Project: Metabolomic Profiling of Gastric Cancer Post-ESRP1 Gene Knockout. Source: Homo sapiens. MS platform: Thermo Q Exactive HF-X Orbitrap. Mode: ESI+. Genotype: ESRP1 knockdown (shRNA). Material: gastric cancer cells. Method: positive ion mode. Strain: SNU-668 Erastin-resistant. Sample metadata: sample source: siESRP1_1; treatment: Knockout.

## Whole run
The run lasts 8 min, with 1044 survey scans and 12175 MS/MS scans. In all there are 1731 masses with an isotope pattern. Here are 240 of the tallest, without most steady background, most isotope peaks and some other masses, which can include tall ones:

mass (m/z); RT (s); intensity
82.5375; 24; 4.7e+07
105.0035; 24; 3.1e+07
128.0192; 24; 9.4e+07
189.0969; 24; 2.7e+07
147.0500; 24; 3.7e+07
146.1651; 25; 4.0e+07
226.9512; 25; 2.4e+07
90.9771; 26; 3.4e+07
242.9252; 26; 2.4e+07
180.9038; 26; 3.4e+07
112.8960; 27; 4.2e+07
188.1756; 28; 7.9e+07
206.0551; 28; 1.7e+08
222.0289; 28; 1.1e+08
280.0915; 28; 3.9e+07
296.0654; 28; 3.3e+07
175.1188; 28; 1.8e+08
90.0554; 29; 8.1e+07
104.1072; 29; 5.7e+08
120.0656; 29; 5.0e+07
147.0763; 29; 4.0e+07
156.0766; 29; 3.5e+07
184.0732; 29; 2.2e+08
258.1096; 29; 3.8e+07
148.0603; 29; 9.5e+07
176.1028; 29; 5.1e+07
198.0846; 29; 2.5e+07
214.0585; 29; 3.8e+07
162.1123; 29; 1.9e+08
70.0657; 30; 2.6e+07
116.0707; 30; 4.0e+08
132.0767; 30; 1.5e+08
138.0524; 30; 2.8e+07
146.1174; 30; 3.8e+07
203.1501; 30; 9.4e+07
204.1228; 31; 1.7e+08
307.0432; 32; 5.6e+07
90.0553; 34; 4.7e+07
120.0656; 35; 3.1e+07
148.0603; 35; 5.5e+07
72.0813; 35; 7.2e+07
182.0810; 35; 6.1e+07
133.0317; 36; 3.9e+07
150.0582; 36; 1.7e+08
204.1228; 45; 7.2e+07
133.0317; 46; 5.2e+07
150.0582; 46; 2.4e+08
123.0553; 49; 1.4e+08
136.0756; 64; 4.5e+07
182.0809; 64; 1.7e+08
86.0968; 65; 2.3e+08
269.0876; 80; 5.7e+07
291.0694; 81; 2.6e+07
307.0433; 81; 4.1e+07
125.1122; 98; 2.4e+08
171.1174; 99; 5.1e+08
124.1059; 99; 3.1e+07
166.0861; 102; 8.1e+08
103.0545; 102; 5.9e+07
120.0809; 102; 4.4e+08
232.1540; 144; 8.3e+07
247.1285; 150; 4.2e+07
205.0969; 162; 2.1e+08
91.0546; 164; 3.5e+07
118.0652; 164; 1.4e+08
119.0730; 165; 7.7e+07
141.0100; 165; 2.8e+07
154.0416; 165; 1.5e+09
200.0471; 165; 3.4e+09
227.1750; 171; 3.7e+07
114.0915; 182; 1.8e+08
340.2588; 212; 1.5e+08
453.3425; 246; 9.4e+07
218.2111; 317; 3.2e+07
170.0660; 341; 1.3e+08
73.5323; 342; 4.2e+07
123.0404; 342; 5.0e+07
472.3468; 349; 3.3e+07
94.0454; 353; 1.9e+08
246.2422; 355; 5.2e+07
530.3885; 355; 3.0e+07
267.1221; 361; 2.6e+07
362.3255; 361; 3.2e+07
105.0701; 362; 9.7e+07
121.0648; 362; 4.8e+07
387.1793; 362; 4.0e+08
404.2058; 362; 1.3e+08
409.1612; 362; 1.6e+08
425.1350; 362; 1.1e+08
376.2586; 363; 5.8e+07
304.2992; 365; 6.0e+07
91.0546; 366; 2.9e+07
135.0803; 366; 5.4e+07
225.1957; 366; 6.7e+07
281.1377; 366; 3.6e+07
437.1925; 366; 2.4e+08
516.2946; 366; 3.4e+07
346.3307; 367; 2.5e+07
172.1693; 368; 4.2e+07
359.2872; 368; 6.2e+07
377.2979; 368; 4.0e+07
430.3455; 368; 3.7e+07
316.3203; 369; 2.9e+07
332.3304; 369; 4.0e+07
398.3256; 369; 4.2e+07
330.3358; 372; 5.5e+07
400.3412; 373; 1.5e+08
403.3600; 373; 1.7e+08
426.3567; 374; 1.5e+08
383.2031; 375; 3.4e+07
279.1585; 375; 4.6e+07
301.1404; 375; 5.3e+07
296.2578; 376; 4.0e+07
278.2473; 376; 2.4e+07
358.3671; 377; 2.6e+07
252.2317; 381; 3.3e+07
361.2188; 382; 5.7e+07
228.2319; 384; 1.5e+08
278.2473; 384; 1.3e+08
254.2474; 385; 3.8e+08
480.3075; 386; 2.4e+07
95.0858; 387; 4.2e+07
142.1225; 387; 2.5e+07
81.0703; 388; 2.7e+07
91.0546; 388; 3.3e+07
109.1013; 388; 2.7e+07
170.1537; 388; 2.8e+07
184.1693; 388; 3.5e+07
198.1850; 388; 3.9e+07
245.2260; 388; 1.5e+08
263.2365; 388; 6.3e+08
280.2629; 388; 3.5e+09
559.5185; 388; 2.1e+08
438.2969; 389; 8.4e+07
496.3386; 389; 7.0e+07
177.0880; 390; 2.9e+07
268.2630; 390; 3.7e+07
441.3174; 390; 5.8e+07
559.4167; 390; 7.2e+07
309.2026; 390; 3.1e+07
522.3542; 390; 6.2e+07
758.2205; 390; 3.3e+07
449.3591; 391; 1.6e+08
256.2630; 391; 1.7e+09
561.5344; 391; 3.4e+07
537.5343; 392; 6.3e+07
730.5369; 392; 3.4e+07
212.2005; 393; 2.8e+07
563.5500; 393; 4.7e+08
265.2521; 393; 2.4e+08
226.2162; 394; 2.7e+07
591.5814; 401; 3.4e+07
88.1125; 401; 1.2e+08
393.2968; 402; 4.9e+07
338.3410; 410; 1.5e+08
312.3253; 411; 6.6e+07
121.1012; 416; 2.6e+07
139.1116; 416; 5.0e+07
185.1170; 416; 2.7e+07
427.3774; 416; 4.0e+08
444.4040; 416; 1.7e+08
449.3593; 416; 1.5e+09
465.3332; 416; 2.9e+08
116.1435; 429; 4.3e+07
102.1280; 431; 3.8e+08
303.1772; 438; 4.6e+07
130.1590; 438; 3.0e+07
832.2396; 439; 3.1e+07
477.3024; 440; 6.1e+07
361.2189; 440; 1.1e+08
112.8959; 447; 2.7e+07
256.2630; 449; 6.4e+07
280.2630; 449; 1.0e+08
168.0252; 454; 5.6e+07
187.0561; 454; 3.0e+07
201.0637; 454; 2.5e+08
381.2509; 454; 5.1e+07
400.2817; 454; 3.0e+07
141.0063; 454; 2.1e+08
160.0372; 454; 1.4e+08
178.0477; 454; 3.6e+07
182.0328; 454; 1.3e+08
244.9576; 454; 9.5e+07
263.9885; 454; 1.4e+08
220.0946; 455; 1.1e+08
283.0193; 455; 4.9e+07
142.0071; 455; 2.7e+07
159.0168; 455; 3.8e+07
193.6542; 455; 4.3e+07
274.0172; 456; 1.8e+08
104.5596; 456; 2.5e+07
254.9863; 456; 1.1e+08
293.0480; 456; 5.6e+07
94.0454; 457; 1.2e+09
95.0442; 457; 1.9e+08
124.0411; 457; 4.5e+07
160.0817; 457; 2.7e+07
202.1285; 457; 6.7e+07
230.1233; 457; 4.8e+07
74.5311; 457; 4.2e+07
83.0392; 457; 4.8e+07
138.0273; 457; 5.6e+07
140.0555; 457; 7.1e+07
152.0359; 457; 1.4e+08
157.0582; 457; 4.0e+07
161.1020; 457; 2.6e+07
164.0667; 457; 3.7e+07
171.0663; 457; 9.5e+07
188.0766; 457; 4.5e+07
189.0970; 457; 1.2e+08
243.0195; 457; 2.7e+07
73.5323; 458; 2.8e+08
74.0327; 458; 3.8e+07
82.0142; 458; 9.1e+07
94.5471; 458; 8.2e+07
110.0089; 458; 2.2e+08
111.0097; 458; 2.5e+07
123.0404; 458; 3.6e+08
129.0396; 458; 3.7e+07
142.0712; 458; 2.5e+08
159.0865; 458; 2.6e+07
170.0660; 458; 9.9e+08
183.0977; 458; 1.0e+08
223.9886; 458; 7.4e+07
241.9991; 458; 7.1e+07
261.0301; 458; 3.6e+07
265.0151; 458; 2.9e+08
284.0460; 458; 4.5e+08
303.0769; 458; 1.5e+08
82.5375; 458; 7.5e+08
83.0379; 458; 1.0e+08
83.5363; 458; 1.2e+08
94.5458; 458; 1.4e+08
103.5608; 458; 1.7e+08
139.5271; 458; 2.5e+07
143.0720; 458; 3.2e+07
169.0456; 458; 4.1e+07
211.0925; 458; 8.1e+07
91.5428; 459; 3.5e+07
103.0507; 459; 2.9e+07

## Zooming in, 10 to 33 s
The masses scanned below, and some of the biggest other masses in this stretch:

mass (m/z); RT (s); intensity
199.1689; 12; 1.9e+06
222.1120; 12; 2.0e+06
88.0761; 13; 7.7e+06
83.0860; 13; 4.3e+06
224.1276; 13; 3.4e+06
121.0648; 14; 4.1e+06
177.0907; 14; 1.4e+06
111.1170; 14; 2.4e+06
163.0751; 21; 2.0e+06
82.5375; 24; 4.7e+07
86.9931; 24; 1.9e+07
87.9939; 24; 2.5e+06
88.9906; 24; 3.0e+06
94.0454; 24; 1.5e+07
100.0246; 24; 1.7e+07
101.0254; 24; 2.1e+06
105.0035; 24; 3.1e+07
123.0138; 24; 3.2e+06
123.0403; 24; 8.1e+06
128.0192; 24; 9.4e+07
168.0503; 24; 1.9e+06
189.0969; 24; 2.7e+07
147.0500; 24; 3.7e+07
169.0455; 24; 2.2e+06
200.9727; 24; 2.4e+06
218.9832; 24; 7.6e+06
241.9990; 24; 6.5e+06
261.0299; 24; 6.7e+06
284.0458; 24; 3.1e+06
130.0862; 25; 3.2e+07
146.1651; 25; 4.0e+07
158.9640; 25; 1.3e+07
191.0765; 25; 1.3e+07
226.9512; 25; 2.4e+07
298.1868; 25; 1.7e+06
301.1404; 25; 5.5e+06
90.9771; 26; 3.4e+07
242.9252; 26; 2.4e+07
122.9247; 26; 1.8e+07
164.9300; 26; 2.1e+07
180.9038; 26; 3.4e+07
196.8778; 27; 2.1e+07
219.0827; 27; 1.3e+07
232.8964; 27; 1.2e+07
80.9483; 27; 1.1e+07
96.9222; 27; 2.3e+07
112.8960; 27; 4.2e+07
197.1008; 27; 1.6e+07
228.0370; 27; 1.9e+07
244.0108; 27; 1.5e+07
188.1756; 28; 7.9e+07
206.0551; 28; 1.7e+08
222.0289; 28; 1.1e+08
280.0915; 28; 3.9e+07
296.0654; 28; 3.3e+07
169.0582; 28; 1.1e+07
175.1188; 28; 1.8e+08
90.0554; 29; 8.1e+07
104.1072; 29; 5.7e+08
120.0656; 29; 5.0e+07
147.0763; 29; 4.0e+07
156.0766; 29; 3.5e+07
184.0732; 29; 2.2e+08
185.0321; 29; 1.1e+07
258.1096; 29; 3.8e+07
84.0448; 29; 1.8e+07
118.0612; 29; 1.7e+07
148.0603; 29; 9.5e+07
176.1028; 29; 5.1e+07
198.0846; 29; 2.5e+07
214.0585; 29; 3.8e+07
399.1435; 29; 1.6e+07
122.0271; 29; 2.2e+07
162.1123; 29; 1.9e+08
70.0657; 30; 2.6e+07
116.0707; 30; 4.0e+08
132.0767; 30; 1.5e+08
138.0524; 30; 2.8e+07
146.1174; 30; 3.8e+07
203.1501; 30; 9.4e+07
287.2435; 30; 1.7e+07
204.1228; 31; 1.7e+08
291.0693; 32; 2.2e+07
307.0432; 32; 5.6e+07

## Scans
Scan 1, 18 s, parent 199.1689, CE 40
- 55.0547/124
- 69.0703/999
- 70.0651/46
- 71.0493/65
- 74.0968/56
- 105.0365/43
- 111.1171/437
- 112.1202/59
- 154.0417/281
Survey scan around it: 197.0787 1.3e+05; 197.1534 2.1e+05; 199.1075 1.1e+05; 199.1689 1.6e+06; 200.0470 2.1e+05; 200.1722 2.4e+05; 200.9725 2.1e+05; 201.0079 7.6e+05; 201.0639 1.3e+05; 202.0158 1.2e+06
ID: Ion formula C12H23O2+; adduct and structure open. Confidence 1.00.
Fragment ions: 55.0547 C4H7+ loss of C8H16O2; 69.0703 C5H9+ loss of C7H14O2; 71.0493 C4H7O+ loss of C8H16O; 111.1171 C8H15+ loss of C4H8O2

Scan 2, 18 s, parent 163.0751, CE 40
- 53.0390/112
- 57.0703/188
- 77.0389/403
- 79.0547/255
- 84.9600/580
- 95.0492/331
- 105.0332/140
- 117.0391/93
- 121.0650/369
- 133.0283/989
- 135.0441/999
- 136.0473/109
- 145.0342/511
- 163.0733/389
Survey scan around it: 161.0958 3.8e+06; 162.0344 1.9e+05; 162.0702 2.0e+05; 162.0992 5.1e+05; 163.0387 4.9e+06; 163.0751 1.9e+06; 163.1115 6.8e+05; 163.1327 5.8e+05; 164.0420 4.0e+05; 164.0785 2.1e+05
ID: Ion formula C10H11O2+; adduct and structure open. Confidence 0.99.
Ranked candidates for C10H12O3 [M+H-H2O]+: Ethyl 4-methoxybenzoate, CCOC(=O)c1ccc(OC)cc1, p=0.20; none of these, p=0.80
Fragment ions: 53.0390 C4H5+ loss of C6H6O2; 77.0389 C6H5+ loss of C4H6O2; 79.0547 C6H7+ loss of C4H4O2; 95.0492 C6H7O+ loss of C4H4O; 105.0332 C7H5O+ loss of C3H6O; 121.0650 C8H9O+ loss of C2H2O; 133.0283 C8H5O2+ loss of C2H6; 135.0441 C8H7O2+ loss of C2H4

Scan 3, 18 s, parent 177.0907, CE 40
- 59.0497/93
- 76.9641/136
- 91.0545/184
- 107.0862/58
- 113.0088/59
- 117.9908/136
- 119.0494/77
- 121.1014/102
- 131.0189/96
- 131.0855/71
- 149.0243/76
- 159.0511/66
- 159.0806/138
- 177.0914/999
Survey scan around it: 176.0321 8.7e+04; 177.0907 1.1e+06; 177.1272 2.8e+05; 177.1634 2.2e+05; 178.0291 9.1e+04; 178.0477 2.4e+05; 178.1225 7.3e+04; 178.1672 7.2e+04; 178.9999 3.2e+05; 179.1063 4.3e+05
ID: Ion formula C11H13O2+; adduct and structure open. Confidence 0.97.
Ranked candidates for C11H12O2 [M+H]+: Allyl phenylacetate, C=CCOC(=O)Cc1ccccc1, p=0.21; none of these, p=0.79
Fragment ions: 59.0497 C3H7O+ loss of C8H6O; 91.0545 C7H7+ loss of C4H6O2; 107.0862 C8H11+ loss of C3H2O2; 119.0494 C8H7O+ loss of C3H6O; 121.1014 C9H13+ loss of C2O2; 131.0855 C10H11+ loss of CH2O2; 159.0806 C11H11O+ loss of H2O; 177.0914 precursor

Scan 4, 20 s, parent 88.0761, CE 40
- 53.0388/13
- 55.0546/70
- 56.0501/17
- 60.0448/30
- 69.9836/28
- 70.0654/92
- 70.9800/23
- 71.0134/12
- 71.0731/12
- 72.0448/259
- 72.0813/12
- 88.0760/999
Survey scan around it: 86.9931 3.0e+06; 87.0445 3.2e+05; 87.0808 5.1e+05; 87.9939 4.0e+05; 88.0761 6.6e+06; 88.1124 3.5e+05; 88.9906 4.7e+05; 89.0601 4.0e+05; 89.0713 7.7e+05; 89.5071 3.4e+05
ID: Ion formula C4H10NO+; adduct and structure open. Confidence 0.92.
Ranked candidates for C4H9NO [M+H]+: Isobutyramide, CC(C)C(N)=O, p=0.34; Dimethylacetamide, CC(=O)N(C)C, p=0.17; Butyramide, CCCC(N)=O, p=0.13; 2-amino-2-methylcyclopropan-1-ol, CC1(N)CC1O, p=0.04; butanal oxime, CCCC=NO, p=0.04; none of these, p=0.28
Fragment ions: 53.0388 C4H5+ loss of H2O + NH3; 56.0501 C3H6N+ loss of CH4O; 60.0448 C2H6NO+ loss of C2H4; 70.0654 C4H8N+ loss of H2O; 72.0448 C3H6NO+ loss of CH4; 88.0760 precursor

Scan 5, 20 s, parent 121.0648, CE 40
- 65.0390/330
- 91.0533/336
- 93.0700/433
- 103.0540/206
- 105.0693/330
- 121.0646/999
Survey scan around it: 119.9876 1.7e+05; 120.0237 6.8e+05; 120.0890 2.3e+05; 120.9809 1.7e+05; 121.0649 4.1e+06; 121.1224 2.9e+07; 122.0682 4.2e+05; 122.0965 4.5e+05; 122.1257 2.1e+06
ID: Ion formula C8H9O+; adduct and structure open. Confidence 1.00.
Fragment ions: 65.0390 C5H5+ loss of C3H4O; 91.0533 C7H7+ loss of CH2O; 93.0700 C7H9+ loss of CO; 103.0540 C8H7+ loss of H2O; 121.0646 precursor

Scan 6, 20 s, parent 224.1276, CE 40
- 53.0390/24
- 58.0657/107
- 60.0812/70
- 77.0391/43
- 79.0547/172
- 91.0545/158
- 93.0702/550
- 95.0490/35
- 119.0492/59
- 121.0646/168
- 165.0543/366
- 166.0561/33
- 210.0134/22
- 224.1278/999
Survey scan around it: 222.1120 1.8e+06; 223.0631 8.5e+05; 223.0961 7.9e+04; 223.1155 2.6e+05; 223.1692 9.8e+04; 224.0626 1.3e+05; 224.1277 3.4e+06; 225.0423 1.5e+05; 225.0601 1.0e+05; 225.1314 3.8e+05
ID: Ion formula C12H18NO3+; adduct and structure open. Confidence 1.00.
Ranked candidates for C12H18NO3 [M]+: tyrosine betaine, C[N+](C)(C)C(Cc1ccc(O)cc1)C(=O)O, p=0.10; C[N+](C)(C)CC(OC(=O)O)c1ccccc1 (in silico), p=0.05; none of these, p=0.85
Fragment ions: 53.0390 C4H5+ loss of C8H13NO3; 58.0657 C3H8N+ loss of C9H10O3; 60.0812 C3H10N+ loss of C9H8O3; 77.0391 C6H5+ loss of C6H13NO3; 79.0547 C6H7+ loss of C6H11NO3; 91.0545 C7H7+ loss of C5H11NO3; 93.0702 C7H9+ loss of C5H9NO3; 95.0490 C6H7O+ loss of C6H11NO2; 119.0492 C8H7O+ loss of C4H11NO2; 121.0646 C8H9O+ loss of C4H9NO2; 165.0543 C9H9O3+ loss of C3H9N; 224.1278 precursor

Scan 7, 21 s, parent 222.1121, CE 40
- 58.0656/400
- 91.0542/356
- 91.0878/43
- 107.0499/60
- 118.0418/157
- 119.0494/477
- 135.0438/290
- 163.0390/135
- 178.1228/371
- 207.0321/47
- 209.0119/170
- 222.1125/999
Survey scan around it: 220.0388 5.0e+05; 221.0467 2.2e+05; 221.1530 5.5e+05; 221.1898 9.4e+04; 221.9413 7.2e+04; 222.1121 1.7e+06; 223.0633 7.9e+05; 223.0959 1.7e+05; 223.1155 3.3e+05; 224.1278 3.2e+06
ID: Ion formula C12H16NO3+; adduct and structure open. Confidence 1.00.
Fragment ions: 58.0656 C3H8N+ loss of C9H8O3; 91.0542 C7H7+ loss of C5H9NO3; 107.0499 C7H7O+ loss of C5H9NO2; 118.0418 C8H6O+•; 119.0494 C8H7O+ loss of C4H9NO2; 135.0438 C8H7O2+ loss of C4H9NO; 163.0390 C9H7O3+ loss of C3H9N; 178.1228 C11H16NO+ loss of CO2; 222.1125 precursor

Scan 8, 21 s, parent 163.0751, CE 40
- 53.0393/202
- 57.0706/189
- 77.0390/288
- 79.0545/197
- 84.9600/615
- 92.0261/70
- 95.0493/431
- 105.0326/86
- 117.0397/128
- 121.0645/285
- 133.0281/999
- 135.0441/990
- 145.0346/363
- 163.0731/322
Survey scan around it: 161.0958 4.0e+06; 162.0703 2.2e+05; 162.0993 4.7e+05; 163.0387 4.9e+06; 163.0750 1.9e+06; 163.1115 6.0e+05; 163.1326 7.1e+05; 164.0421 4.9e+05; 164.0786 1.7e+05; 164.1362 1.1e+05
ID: Ion formula C10H11O2+; adduct and structure open. Confidence 0.99.
Ranked candidates for C10H12O3 [M+H-H2O]+: Ethyl 4-methoxybenzoate, CCOC(=O)c1ccc(OC)cc1, p=0.20; none of these, p=0.80
Fragment ions: 53.0393 C4H5+ loss of C6H6O2; 77.0390 C6H5+ loss of C4H6O2; 79.0545 C6H7+ loss of C4H4O2; 95.0493 C6H7O+ loss of C4H4O; 121.0645 C8H9O+ loss of C2H2O; 133.0281 C8H5O2+ loss of C2H6; 135.0441 C8H7O2+ loss of C2H4

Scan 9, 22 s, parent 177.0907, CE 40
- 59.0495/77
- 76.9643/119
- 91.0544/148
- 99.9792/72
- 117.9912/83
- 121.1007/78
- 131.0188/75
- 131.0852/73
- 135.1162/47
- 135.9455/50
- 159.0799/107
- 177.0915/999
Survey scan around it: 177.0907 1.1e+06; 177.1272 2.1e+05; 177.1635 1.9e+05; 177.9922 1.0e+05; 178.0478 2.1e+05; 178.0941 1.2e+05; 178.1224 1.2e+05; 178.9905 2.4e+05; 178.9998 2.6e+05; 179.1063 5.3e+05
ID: Ion formula C11H13O2+; adduct and structure open. Confidence 0.97.
Ranked candidates for C11H12O2 [M+H]+: Allyl phenylacetate, C=CCOC(=O)Cc1ccccc1, p=0.21; none of these, p=0.79
Fragment ions: 59.0495 C3H7O+ loss of C8H6O; 91.0544 C7H7+ loss of C4H6O2; 121.1007 C9H13+ loss of C2O2; 131.0852 C10H11+ loss of CH2O2; 159.0799 C11H11O+ loss of H2O; 177.0915 precursor

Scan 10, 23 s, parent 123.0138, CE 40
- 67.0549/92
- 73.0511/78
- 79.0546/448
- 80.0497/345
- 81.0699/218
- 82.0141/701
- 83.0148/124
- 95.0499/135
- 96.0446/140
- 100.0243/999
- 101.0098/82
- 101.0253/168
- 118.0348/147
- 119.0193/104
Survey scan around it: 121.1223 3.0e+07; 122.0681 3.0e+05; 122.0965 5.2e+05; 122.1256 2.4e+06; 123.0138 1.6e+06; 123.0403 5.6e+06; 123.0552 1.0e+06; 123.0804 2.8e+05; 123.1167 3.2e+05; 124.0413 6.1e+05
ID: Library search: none. Formula: undetermined. The spectrum may be mixed.

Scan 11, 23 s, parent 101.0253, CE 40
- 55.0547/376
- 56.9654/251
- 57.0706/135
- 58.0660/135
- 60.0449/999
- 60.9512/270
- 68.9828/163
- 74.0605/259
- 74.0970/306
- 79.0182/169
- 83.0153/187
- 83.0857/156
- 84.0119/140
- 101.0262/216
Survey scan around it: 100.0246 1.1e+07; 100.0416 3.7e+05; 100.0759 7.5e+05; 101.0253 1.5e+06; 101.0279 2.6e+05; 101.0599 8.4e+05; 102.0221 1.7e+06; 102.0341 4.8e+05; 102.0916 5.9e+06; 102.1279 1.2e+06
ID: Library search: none. Formula: undetermined. The spectrum may be mixed.

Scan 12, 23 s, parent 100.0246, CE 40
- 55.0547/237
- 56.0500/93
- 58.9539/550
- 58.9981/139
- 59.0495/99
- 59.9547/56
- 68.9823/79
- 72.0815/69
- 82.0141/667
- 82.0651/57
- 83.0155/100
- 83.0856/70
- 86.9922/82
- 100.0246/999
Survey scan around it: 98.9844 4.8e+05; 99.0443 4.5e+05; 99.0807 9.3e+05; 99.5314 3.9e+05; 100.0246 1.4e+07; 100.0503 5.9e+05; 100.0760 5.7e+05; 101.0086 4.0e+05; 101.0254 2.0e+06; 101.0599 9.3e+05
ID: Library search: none. Formula: undetermined. Mass differences fit H2O to 82.0141, CH5N to 68.9823.

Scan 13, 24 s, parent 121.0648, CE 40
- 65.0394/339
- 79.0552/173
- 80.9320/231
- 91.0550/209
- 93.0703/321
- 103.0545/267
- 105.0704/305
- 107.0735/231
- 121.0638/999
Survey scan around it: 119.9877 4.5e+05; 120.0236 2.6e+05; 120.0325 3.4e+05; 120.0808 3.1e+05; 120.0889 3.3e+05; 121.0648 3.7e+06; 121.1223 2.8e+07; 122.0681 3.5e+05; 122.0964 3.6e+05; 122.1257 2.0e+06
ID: Ion formula C8H9O+; adduct and structure open. Confidence 1.00. Likely class: Benzene and substituted derivatives.
Fragment ions: 65.0394 C5H5+ loss of C3H4O; 79.0552 C6H7+ loss of C2H2O; 91.0550 C7H7+ loss of CH2O; 93.0703 C7H9+ loss of CO; 103.0545 C8H7+ loss of H2O; 121.0638 precursor

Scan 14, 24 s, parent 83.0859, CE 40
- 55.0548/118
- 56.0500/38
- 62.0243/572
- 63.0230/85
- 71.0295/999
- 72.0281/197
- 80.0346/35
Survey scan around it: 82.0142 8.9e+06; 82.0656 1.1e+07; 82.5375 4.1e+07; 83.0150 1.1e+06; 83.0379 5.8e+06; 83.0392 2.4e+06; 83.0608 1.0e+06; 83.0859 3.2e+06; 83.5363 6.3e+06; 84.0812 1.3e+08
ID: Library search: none. Formula: undetermined. Fragments with one fitting formula: 55.0548 C4H7+. The spectrum may be mixed.

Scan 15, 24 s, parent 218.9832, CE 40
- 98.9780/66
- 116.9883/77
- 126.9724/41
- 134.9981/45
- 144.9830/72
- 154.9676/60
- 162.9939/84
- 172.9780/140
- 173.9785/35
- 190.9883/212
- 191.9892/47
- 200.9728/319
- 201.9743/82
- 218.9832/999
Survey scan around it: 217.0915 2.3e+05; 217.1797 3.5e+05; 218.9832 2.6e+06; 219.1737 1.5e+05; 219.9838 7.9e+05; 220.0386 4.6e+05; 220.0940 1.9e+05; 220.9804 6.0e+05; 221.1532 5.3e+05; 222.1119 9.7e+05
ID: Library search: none. Formula: undetermined. Mass differences fit H2O to 200.9728, CO to 190.9883, CH2O2 to 172.9780, C2H2O3 to 144.9830.

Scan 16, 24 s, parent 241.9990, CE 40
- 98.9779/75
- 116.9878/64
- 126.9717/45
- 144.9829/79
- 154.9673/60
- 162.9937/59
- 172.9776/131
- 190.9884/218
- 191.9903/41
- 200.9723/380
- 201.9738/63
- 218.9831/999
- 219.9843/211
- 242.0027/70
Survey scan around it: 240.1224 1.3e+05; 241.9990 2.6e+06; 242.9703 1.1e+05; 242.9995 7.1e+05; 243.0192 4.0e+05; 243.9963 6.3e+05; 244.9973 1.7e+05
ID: Likely inorganic or metal-containing ion. Confidence 0.80.

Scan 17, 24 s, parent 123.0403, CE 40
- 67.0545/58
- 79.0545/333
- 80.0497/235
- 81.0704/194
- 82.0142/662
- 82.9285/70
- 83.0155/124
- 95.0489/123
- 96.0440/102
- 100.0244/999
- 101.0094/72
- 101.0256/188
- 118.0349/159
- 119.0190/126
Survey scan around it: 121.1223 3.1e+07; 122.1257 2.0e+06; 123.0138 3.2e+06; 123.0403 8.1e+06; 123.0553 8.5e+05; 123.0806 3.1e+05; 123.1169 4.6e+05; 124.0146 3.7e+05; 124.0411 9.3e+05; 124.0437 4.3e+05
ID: Reads as magnesium adduct ion (MgC4H7N2O+). Confidence 0.75.

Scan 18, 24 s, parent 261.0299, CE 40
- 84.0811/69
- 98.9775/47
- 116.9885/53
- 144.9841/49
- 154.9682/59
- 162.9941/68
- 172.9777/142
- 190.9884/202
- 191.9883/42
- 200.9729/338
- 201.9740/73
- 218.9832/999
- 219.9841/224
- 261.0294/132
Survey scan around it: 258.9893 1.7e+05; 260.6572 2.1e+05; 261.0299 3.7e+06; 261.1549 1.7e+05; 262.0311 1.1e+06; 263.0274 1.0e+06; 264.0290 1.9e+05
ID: Likely inorganic or metal-containing ion. Confidence 0.80.

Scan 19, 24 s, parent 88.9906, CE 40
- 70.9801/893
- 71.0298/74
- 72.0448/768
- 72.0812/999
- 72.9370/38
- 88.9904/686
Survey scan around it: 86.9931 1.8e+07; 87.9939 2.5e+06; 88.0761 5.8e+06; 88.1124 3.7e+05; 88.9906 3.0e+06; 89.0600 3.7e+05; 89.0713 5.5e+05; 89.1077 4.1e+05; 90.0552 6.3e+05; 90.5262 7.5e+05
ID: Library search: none. Formula: undetermined. Mass differences fit H2O to 70.9801.

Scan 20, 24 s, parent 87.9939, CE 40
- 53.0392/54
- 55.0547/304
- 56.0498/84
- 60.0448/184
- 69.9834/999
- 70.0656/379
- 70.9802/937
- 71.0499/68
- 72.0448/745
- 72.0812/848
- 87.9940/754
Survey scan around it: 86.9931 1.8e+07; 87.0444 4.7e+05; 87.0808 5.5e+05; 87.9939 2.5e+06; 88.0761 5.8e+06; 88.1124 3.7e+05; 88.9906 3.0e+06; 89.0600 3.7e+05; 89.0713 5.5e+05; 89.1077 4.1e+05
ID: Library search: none. Formula: undetermined. Mass differences fit H2O to 69.9834. The spectrum may be mixed.

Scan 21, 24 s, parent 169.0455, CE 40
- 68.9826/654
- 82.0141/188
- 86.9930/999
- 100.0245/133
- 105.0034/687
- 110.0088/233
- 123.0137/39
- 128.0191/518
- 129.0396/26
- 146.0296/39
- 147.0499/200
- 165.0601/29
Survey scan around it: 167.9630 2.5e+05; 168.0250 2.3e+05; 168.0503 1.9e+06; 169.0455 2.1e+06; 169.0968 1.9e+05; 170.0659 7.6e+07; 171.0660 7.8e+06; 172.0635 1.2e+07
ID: Reads as magnesium adduct ion (MgC5H9N2O3+). Confidence 0.87.

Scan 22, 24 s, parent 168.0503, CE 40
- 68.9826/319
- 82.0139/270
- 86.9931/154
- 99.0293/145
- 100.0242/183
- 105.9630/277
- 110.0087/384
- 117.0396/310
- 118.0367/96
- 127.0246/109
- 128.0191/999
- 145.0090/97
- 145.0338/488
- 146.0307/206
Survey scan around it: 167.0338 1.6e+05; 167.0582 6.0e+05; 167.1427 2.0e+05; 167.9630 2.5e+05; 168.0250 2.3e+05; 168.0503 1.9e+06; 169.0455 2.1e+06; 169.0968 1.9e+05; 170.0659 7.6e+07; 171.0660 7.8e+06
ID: Reads as magnesium adduct ion (MgC6H10NO3+). Confidence 0.54.

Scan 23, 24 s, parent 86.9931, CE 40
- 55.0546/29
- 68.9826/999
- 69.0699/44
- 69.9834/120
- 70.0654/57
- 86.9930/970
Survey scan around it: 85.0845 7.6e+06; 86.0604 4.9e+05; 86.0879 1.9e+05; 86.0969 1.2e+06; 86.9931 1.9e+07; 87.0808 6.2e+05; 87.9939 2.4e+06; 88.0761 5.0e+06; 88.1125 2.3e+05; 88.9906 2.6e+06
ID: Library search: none. Formula: undetermined. Mass differences fit H2O to 68.9826.

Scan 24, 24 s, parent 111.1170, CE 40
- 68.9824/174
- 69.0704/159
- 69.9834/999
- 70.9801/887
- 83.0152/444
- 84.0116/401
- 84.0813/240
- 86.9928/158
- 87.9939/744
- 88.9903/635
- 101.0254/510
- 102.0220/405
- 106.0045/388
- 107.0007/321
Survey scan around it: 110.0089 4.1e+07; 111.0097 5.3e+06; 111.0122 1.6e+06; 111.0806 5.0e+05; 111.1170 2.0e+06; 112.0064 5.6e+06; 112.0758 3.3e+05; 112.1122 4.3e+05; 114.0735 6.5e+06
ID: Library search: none. Formula: undetermined. Fragments with one fitting formula: 69.0704 C5H9+. The spectrum may be mixed.

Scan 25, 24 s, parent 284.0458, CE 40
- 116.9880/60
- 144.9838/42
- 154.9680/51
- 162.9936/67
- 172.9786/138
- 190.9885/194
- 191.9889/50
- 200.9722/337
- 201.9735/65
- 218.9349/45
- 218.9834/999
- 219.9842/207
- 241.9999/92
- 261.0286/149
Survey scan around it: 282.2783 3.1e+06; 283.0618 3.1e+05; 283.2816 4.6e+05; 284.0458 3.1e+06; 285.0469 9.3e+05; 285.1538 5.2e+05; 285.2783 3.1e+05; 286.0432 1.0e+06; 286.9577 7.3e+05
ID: Likely inorganic or metal-containing ion. Confidence 0.80.

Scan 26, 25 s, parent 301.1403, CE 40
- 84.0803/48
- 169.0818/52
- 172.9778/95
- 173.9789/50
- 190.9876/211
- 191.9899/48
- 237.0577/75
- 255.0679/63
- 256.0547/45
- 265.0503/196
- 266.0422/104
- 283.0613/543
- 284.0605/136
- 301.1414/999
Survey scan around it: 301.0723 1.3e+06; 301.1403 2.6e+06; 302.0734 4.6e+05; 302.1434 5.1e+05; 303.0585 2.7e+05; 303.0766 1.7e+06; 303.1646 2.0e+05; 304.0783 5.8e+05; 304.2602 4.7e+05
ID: Ion formula C16H22NaO4+; adduct and structure open. Another ion of the same compound would help confirm this.

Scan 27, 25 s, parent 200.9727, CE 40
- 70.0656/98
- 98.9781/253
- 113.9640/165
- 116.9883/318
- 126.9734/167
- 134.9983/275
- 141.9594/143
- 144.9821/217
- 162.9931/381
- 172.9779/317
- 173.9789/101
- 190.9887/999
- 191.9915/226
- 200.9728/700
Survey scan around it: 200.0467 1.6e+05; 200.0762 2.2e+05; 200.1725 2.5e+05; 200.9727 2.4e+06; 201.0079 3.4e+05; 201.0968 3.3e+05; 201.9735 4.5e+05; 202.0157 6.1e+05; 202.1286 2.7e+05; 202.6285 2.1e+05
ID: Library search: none. Formula: undetermined. Mass differences fit CO to 172.9779, C2H2O3 to 126.9734.

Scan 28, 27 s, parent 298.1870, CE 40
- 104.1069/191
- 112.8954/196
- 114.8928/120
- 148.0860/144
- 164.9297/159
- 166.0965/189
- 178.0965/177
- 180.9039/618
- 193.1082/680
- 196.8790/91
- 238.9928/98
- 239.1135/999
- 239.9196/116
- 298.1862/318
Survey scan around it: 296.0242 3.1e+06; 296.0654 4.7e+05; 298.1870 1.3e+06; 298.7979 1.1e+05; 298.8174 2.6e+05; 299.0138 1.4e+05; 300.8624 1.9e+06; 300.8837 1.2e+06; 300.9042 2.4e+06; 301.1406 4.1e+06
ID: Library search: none. Formula: undetermined. Mass differences fit C3H9N to 239.1135. Fragments with one fitting formula: 104.1069 C5H14NO+.

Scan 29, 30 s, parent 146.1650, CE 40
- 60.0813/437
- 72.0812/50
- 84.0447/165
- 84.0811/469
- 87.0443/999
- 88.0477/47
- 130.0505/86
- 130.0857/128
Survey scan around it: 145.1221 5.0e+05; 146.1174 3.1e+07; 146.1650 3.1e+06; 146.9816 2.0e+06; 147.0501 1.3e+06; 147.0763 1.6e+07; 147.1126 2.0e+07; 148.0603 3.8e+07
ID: Ion formula C7H20N3+; adduct and structure open. Some main peaks are unassigned, so the spectrum may be mixed. The spectrum may be mixed.

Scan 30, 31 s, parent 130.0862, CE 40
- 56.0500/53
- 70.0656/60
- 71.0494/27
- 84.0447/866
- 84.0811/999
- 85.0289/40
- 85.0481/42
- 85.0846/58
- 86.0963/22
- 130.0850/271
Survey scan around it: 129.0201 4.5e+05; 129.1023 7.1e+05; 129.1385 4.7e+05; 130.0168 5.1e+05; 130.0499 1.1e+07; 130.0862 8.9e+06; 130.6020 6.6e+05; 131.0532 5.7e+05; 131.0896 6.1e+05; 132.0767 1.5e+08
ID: Likely formula C6H11NO2 ([M+H]+, ion C6H12NO2+). Confidence 0.99. Likely class: Carboxylic acids and derivatives.
Ranked candidates for C6H11NO2 [M+H]+: Pipecolic acid, O=C(O)C1CCCCN1, p=0.35; none of these, p=0.65
Fragment ions: 56.0500 C3H6N+ loss of C3H6O2; 70.0656 C4H8N+ loss of C2H4O2; 84.0447 C4H6NO+ loss of C2H6O; 84.0811 C5H10N+ loss of CH2O2; 130.0850 precursor

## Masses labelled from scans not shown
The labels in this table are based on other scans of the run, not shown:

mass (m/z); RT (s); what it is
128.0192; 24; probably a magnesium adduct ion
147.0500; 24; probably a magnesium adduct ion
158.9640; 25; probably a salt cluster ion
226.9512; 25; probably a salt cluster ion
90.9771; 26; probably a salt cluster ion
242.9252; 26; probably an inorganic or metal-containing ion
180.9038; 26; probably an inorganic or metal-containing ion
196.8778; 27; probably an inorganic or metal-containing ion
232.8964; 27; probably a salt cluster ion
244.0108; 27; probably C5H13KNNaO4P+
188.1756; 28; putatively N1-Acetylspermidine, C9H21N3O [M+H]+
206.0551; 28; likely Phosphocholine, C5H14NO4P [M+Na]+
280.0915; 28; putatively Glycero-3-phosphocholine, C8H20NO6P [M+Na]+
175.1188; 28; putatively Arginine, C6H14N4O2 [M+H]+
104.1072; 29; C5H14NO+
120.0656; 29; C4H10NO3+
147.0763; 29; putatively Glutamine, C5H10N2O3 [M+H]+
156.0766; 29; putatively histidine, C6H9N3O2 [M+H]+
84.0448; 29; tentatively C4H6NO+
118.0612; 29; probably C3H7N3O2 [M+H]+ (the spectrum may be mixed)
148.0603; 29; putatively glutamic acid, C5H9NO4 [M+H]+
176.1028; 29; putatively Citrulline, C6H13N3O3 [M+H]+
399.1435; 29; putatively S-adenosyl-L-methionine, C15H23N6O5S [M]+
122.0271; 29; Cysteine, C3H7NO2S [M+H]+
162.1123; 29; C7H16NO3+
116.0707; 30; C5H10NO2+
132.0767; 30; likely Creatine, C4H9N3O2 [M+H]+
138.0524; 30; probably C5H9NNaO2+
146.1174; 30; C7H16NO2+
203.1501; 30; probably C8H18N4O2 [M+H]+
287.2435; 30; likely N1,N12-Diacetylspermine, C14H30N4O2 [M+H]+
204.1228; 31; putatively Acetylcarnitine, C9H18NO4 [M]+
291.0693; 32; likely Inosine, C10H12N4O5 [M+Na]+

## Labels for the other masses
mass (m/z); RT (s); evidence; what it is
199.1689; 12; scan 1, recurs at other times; C12H23O2+ (perhaps background, or a peak's tail)
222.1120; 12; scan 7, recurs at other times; C12H16NO3+ (perhaps background, or a peak's tail)
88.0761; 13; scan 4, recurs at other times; C4H10NO+ (perhaps background, or a peak's tail)
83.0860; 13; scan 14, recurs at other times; unknown (perhaps background, or a peak's tail)
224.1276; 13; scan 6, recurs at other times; C12H18NO3+ (perhaps background, or a peak's tail)
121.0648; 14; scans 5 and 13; C8H9O+
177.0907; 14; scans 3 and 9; C11H13O2+
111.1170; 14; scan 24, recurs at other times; unknown (perhaps background, or a peak's tail)
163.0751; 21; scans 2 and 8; C10H11O2+
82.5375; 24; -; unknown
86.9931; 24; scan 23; unknown
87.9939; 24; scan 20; unknown
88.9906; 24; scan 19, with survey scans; probably an isotope peak of 86.9931
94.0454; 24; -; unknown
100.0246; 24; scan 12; unknown
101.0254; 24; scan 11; unknown
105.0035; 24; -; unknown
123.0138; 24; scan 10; unknown
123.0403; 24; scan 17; probably a magnesium adduct ion
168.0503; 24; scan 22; probably a magnesium adduct ion
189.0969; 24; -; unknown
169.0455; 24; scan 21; probably a magnesium adduct ion
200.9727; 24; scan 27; unknown
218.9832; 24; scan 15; unknown
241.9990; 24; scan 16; probably an inorganic or metal-containing ion
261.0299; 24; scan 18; probably an inorganic or metal-containing ion
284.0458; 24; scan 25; probably an inorganic or metal-containing ion
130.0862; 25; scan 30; probably C6H11NO2 [M+H]+
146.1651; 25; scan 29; probably C7H20N3+ (the spectrum may be mixed)
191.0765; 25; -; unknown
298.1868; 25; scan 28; unknown
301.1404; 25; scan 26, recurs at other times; probably C16H22NaO4+ (perhaps background, or a peak's tail)
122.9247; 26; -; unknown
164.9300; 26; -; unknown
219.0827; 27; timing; probably [M+2Na-H]+ of the molecule that gives 175.1188 (putatively Arginine)
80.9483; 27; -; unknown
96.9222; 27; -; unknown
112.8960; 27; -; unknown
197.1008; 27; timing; probably [M+Na]+ of the molecule that gives 175.1188 (putatively Arginine)
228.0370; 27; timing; probably [M+2Na-H]+ of the molecule that gives 206.0551 (likely Phosphocholine)
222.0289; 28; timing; probably [M+K]+ of the molecule that gives 206.0551 (likely Phosphocholine)
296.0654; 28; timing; probably [M+K]+ of the molecule that gives 280.0915 (putatively Glycero-3-phosphocholine)
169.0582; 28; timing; probably [M+Na]+ of the molecule that gives 147.0763 (putatively Glutamine)
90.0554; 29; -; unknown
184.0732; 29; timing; probably [M+H]+ of the molecule that gives 206.0551 (likely Phosphocholine)
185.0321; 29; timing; probably [M+K]+ of the molecule that gives 147.0763 (putatively Glutamine)
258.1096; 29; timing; probably [M+H]+ of the molecule that gives 280.0915 (putatively Glycero-3-phosphocholine)
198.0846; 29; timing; probably [M+Na]+ of the molecule that gives 176.1028 (putatively Citrulline)
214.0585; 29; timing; probably [M+K]+ of the molecule that gives 176.1028 (putatively Citrulline)
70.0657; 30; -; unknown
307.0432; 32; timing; probably [M+K]+ of the molecule that gives 291.0693 (likely Inosine)

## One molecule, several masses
- At 28 s, 4 masses probably come from one molecule, likely Phosphocholine (C5H14NO4P): 206.0551 [M+Na]+, 184.0732 [M+H]+, 222.0289 [M+K]+ and 228.0370 [M+2Na-H]+.
- At 28 s, 3 masses probably come from one molecule, putatively Glycero-3-phosphocholine (C8H20NO6P): 280.0915 [M+Na]+, 258.1096 [M+H]+ and 296.0654 [M+K]+.
- At 28 s, 3 masses probably come from one molecule, putatively Arginine (C6H14N4O2): 175.1188 [M+H]+, 197.1008 [M+Na]+ and 219.0827 [M+2Na-H]+.
- At 29 s, 3 masses probably come from one molecule, putatively Glutamine (C5H10N2O3): 147.0763 [M+H]+, 169.0582 [M+Na]+ and 185.0321 [M+K]+.
- At 29 s, 3 masses probably come from one molecule, putatively Citrulline (C6H13N3O3): 176.1028 [M+H]+, 198.0846 [M+Na]+ and 214.0585 [M+K]+.
- At 32 s, 2 masses probably come from one molecule, likely Inosine (C10H12N4O5): 291.0693 [M+Na]+ and 307.0432 [M+K]+.